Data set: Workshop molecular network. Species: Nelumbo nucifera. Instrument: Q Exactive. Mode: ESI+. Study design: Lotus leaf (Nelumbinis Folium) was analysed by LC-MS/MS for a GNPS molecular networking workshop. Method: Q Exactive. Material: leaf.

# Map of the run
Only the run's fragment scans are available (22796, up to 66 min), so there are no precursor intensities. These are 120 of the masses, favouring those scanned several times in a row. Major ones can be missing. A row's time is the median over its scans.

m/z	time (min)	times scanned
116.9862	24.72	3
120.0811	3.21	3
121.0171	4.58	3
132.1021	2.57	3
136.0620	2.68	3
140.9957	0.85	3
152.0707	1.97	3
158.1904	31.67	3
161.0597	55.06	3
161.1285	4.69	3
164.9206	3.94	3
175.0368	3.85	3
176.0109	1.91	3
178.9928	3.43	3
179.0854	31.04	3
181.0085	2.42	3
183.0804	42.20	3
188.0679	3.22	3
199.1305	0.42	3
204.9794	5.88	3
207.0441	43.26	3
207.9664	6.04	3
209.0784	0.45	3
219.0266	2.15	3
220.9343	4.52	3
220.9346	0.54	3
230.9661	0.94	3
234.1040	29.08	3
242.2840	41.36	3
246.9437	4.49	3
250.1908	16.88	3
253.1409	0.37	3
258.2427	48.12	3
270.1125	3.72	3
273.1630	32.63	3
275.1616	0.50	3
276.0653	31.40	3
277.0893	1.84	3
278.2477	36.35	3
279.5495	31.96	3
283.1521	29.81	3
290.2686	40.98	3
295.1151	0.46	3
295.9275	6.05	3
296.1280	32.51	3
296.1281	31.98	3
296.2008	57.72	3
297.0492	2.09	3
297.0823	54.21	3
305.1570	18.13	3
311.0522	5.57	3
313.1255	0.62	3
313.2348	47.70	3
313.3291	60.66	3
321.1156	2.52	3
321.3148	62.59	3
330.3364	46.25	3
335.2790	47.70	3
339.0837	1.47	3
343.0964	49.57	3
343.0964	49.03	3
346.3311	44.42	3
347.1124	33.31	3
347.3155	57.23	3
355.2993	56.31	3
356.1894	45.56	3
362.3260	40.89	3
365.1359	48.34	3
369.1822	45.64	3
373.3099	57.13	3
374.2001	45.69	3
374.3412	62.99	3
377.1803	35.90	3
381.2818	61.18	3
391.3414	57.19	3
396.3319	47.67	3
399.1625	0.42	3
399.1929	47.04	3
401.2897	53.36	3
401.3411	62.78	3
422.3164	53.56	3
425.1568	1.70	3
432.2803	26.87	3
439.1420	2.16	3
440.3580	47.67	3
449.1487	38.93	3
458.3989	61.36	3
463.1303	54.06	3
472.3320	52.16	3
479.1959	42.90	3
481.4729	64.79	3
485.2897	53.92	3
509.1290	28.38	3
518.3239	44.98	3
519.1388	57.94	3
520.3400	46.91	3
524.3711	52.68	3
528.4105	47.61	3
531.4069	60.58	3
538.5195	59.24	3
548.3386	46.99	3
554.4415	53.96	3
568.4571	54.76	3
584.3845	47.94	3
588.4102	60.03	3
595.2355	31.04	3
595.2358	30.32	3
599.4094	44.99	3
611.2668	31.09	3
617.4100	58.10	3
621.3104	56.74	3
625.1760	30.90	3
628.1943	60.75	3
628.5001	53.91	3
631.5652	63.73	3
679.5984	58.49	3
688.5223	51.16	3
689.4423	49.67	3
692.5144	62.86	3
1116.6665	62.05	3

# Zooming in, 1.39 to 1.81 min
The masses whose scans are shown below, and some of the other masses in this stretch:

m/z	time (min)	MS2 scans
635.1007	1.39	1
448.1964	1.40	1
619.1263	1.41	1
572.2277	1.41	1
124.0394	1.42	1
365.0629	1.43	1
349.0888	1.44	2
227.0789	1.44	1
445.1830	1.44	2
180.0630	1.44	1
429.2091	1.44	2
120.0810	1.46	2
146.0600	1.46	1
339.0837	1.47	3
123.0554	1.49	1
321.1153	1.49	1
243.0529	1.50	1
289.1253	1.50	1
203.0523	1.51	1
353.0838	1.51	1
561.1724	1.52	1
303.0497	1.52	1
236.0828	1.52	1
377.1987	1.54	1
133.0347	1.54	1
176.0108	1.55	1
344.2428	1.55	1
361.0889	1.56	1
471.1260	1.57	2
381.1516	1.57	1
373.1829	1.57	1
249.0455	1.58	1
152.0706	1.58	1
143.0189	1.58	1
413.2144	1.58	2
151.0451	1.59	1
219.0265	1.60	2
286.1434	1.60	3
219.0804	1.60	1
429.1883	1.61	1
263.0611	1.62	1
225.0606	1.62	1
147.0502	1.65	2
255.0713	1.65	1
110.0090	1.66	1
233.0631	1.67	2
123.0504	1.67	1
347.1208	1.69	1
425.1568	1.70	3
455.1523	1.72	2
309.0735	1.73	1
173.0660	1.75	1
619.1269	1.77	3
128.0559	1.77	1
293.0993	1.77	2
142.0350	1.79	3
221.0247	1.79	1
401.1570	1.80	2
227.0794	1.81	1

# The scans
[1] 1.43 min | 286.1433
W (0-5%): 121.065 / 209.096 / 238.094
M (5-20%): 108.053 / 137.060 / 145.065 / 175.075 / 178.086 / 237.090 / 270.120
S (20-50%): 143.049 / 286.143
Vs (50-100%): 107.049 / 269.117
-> Coclaurine, C17H19NO3, [M+H]+, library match (level 2). SMILES COc1cc2c(cc1O)C(Cc1ccc(O)cc1)NCC2. Compound class: Isoquinolines and derivatives.
Peaks:
107.049 = C7H7O+ hydroxybenzyl
121.065 = C8H9O+ (C9H11NO2 lost)
137.060 = C8H9O2+ (C9H11NO lost)
143.049 = C10H7O+ (C7H13NO2 lost)
145.065 = C10H9O+ (C7H11NO2 lost)
175.075 = C11H11O2+ (C6H9NO lost)
178.086 = C10H12NO2+ (piece *C1NCCc2cc(OC)c(O)cc21)
209.096 = C15H13O+ (C2H7NO2 lost)
237.090 = C16H13O2+
269.117 = C17H17O3+ (NH3 lost)
286.143 = C17H20NO3+ (precursor)

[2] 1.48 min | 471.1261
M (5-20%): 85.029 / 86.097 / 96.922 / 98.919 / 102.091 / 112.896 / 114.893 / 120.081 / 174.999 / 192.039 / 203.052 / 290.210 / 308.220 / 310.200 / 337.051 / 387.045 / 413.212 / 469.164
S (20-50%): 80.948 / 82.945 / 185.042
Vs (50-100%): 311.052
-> Ion formula C22H24NaO10+; adduct and structure open.

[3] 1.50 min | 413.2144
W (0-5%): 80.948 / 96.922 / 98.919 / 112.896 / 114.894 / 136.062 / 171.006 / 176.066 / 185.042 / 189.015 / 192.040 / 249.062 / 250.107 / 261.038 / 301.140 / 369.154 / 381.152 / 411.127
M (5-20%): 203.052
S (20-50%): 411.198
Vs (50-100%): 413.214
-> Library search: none. No confident formula.

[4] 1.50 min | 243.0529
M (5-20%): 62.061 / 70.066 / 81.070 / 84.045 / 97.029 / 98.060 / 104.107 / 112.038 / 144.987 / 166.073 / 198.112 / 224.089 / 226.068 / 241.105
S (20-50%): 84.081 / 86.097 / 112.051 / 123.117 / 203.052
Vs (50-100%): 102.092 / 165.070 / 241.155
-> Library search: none. No confident formula. Small ions: 112.051 C4H6N3O+, 98.060 C5H8NO+, 97.029 C5H5O2+, 84.081 C5H10N+, 84.045 C4H6NO+, 81.070 C6H9+, 70.066 C4H8N+. Commonly read as 84.081 (lysine or pipecolate immonium), though other structures fit.

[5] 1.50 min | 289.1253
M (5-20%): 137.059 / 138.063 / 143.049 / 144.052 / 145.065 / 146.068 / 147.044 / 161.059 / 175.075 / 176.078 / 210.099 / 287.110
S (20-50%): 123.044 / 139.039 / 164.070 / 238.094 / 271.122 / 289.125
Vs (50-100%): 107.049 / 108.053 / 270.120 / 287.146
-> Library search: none. No confident formula. Small ions: 123.044 C7H7O2+, 107.049 C7H7O+.

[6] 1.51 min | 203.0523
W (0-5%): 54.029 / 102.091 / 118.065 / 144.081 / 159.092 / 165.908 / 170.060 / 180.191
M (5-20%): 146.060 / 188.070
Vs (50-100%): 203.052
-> Ion formula probably C6H12NaO6+. May be an in-source fragment.

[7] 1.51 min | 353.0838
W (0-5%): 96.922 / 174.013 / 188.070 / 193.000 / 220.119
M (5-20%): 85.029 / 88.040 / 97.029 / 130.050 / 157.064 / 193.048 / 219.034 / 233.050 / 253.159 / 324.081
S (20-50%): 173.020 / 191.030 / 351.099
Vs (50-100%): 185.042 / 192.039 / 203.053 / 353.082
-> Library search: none. No confident formula. Losses from the precursor: C6H12O6 to 173.020. Small ions: 130.050 C5H8NO3+, 97.029 C5H5O2+, 88.040 C3H6NO2+, 85.029 C4H5O2+.

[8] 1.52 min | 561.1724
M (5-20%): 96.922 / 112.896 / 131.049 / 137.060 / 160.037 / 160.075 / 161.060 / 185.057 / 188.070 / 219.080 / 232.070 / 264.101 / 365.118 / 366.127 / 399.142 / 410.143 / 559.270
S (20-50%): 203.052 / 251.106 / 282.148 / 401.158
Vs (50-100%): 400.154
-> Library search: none. No confident formula.

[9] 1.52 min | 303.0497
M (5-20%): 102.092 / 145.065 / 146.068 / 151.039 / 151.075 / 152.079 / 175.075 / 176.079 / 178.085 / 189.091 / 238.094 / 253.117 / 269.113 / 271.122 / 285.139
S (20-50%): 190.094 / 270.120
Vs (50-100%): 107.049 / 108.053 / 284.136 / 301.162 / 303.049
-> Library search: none. No confident formula. Small ions: 107.049 C7H7O+, 102.092 C5H12NO+.

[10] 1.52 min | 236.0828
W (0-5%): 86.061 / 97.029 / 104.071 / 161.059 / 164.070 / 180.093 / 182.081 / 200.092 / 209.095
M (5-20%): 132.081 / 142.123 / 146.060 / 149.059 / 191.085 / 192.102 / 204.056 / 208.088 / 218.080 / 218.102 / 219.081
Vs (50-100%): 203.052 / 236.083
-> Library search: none. No confident formula. Losses from the precursor: CO to 208.088. Small ions: 132.081 C9H10N+.

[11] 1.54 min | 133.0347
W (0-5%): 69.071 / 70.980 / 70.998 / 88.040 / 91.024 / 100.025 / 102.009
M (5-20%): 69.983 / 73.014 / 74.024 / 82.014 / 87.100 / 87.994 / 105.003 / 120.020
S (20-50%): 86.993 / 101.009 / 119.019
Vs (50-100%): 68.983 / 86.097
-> Reads as magnesium adduct ion (MgC3H9O4+).

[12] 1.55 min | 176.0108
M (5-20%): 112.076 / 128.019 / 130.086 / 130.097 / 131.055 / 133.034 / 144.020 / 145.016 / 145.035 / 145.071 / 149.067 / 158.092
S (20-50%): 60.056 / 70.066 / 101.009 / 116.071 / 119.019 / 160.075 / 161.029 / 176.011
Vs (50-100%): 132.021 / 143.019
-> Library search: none. No confident formula. Losses from the precursor: CO2 to 132.021.

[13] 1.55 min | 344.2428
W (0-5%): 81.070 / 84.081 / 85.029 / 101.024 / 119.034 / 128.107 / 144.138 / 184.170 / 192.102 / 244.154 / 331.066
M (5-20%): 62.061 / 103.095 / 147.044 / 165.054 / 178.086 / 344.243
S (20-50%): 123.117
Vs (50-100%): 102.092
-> Ion C18H34NO5+, likely [M+H]+ of C18H33NO5; structure open. Class: Fatty Acyls.
Peaks:
62.061 = C2H8NO+
102.092 = C5H12NO+
123.117 = C9H15+
128.107 = C7H14NO+
144.138 = C8H18NO+
147.044 = C9H7O2+
165.054 = C9H9O3+
178.086 = C10H12NO2+
244.154 = C12H22NO4+ (C6H12O lost)
344.243 = C18H34NO5+ (precursor)
Ranked candidates for C18H33NO5 [M+H]+:
CCCOC(=O)CCC(=O)OC1CC(C)(C)N(CCO)C(C)(C)C1 (in silico) (0.07)
CC(C)OC(=O)CCC(=O)OC1CC(C)(C)N(CCO)C(C)(C)C1 (in silico) (0.04)
not listed (0.89)

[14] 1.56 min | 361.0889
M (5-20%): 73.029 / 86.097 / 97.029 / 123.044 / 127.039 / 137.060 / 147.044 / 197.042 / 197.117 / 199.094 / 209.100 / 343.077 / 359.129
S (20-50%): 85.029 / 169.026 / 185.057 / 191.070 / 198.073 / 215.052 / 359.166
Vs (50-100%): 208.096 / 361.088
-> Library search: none. No confident formula. Losses from the precursor: C6H8O6 to 185.057. Small ions: 137.060 C8H9O2+, 127.039 C6H7O3+, 123.044 C7H7O2+, 97.029 C5H5O2+, 86.097 C5H12N+, 85.029 C4H5O2+.

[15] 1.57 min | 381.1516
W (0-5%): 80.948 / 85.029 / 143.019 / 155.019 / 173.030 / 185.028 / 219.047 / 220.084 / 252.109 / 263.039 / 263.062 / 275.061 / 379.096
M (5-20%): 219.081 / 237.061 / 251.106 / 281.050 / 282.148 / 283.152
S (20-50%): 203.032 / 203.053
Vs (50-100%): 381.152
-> Ion formula probably C17H26NaO8+.
Peaks:
85.029 = C4H5O2+
203.032 = C9H8NaO4+ (C8H18O4 lost)
203.053 = C6H12NaO6+ (C11H14O2 lost)
237.061 = C8H13O8+ (C9H13Na lost)
283.152 = C13H24NaO5+ (C4H2O3 lost)
381.152 = C17H26NaO8+ (precursor)

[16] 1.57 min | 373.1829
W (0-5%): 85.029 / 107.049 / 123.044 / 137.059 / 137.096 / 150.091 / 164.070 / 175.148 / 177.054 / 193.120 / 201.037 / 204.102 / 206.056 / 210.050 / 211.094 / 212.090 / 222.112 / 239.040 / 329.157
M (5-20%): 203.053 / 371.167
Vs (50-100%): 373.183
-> Ion formula probably C16H30NaO8+.
Peaks:
85.029 = C4H5O2+
107.049 = C7H7O+
123.044 = C7H7O2+
137.059 = C8H9O2+
137.096 = C9H13O+
175.148 = C13H19+
177.054 = C10H9O3+
193.120 = C10H18NaO2+ (C6H12O6 lost)
201.037 = C6H10NaO6+ (C10H20O2 lost)
203.053 = C6H12NaO6+ (C10H18O2 lost)
211.094 = C9H16NaO4+ (C7H14O4 lost)
329.157 = C14H26NaO7+ (C2H4O lost)
373.183 = C16H30NaO8+ (precursor)

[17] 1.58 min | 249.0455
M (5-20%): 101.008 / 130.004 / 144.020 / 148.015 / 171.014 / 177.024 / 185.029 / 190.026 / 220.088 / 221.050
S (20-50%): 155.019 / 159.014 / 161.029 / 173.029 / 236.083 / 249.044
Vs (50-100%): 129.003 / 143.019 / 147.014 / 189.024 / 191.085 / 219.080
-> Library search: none. No confident formula. Losses from the precursor: CO to 221.050, C2H4O2 to 189.024.

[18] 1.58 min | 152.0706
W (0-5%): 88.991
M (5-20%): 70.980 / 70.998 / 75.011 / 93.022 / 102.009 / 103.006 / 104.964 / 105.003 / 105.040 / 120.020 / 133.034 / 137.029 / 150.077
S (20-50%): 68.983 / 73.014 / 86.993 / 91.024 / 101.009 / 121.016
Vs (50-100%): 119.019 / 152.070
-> Ion formula probably C8H10NO2+. Much of the strong signal is not assigned to this ion.

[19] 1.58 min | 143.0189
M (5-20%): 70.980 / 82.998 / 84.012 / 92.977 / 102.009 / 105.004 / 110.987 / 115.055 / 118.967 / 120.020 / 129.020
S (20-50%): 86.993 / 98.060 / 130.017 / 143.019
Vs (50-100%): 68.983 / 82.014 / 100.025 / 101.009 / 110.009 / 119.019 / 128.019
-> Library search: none. No confident formula. Losses from the precursor: C2H2O to 101.009, C2H4O2 to 82.998.

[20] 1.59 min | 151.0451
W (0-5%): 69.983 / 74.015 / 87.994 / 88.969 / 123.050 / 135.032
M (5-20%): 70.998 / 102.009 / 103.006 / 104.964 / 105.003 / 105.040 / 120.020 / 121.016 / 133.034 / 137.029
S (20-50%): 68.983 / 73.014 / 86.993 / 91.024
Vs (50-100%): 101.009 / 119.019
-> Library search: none. No confident formula. Losses from the precursor: CH4O to 119.019, CH2O2 to 105.040, C2H4O2 to 91.024.

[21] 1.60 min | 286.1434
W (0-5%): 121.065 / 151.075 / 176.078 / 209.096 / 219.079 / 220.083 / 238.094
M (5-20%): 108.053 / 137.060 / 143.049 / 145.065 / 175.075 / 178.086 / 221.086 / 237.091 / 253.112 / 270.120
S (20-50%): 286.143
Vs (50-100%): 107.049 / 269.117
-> Coclaurine, C17H19NO3, [M+H]+, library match (level 2). SMILES COc1cc2c(cc1O)C(Cc1ccc(O)cc1)NCC2.
Peaks:
107.049 = C7H7O+ hydroxybenzyl
121.065 = C8H9O+ (C9H11NO2 lost)
137.060 = C8H9O2+ (C9H11NO lost)
143.049 = C10H7O+ (C7H13NO2 lost)
145.065 = C10H9O+ (C7H11NO2 lost)
151.075 = C9H11O2+ (C8H9NO lost)
175.075 = C11H11O2+ (C6H9NO lost)
178.086 = C10H12NO2+ (piece *C1NCCc2cc(OC)c(O)cc21)
209.096 = C15H13O+ (C2H7NO2 lost)
237.091 = C16H13O2+
269.117 = C17H17O3+ (NH3 lost)
286.143 = C17H20NO3+ (precursor)

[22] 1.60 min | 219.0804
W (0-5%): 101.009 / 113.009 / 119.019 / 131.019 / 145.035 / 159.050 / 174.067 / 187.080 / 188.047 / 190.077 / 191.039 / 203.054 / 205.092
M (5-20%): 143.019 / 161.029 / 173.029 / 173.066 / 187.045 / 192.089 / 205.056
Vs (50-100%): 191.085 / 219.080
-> Ion formula probably C16H11O+. May be an in-source fragment.
Peaks:
191.085 = C15H11+ (CO lost)
219.080 = C16H11O+ (precursor)

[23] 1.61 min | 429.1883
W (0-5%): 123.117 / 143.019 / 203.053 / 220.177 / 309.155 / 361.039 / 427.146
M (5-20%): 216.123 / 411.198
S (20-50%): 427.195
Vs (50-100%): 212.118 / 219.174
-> Ion formula probably C22H30NaO7+.
Peaks:
212.118 = C13H17NaO+•
219.174 = C15H23O+

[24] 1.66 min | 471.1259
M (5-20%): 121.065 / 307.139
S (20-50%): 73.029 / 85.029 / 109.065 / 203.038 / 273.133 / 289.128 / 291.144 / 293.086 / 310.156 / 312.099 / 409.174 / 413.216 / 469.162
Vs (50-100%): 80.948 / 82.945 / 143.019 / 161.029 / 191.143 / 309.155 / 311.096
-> Ion formula probably C22H24NaO10+.

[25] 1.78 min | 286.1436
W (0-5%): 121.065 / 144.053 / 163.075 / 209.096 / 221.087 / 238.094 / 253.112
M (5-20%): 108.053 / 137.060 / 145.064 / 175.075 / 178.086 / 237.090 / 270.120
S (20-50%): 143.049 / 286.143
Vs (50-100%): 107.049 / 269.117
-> Neutral formula C17H19NO3 ([M+H]+); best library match Coclaurine, SMILES COc1cc2c(cc1O)C(Cc1ccc(O)cc1)NCC2.
Peaks:
107.049 = C7H7O+ hydroxybenzyl
121.065 = C8H9O+ (C9H11NO2 lost)
137.060 = C8H9O2+ (C9H11NO lost)
143.049 = C10H7O+ (C7H13NO2 lost)
145.064 = C10H9O+ (C7H11NO2 lost)
163.075 = C10H11O2+ (C7H9NO lost)
175.075 = C11H11O2+ (C6H9NO lost)
178.086 = C10H12NO2+ (piece *C1NCCc2cc(OC)c(O)cc21)
209.096 = C15H13O+ (C2H7NO2 lost)
237.090 = C16H13O2+
269.117 = C17H17O3+ (NH3 lost)
286.143 = C17H20NO3+ (precursor)

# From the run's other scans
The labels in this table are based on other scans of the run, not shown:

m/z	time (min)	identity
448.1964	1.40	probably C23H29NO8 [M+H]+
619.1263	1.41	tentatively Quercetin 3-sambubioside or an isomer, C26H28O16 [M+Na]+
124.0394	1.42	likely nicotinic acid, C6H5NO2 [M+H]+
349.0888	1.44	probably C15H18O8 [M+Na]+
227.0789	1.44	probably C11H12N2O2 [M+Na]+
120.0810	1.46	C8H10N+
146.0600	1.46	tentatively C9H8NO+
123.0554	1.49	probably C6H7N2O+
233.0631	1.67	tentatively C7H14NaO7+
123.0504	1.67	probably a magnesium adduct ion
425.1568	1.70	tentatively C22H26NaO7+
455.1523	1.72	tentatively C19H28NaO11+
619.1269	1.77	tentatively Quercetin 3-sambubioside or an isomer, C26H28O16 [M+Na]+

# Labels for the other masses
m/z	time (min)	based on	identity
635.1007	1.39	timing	probably [M+K]+ of the molecule that gives 619.1263 (tentatively Quercetin 3-sambubioside or an isomer)
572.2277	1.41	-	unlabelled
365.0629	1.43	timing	probably [M+K]+ of the molecule that gives 349.0888 (C15H18O8)
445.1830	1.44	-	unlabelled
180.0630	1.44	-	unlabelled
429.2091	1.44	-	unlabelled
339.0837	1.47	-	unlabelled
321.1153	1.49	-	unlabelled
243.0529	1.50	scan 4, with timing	probably [M+K]+ of the molecule that gives 227.0789 (C11H12N2O2)
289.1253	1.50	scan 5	unlabelled
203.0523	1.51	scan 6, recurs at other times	tentatively C6H12NaO6+ (perhaps background, or a peak's tail)
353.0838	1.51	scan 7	unlabelled
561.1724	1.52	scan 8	unlabelled
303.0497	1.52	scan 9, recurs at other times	unlabelled (perhaps background, or a peak's tail)
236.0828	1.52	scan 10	unlabelled
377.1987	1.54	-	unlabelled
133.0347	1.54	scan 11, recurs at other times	probably a magnesium adduct ion (perhaps background, or a peak's tail)
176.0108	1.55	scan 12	unlabelled
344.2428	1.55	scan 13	probably C18H33NO5 [M+H]+
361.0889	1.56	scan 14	unlabelled
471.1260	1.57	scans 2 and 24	probably C22H24NaO10+
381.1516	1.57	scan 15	tentatively C17H26NaO8+
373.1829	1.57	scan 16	tentatively C16H30NaO8+
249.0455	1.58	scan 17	unlabelled
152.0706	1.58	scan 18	tentatively C8H10NO2+ (the spectrum may be mixed)
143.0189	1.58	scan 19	unlabelled
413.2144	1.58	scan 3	unlabelled
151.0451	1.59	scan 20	unlabelled
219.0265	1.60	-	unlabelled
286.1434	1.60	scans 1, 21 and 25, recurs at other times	putatively Coclaurine, C17H19NO3 [M+H]+ (perhaps background, or a peak's tail)
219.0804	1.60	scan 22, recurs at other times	tentatively C16H11O+ (perhaps background, or a peak's tail)
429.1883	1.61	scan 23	tentatively C22H30NaO7+
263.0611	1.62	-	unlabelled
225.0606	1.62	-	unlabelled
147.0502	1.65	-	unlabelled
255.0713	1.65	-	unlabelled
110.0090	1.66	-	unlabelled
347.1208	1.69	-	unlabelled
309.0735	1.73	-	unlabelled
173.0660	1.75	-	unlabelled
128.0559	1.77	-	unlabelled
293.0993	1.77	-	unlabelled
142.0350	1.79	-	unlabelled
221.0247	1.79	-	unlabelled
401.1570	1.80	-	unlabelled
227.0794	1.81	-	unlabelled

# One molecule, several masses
- At 1.41 min, 2 masses probably come from one molecule, tentatively Quercetin 3-sambubioside or an isomer (C26H28O16): 619.1263 [M+Na]+ and 635.1007 [M+K]+.
- At 1.44 min, 2 masses probably come from one molecule, C15H18O8: 349.0888 [M+Na]+ and 365.0629 [M+K]+.
- At 1.44 min, 2 masses probably come from one molecule, C11H12N2O2: 227.0789 [M+Na]+ and 243.0529 [M+K]+.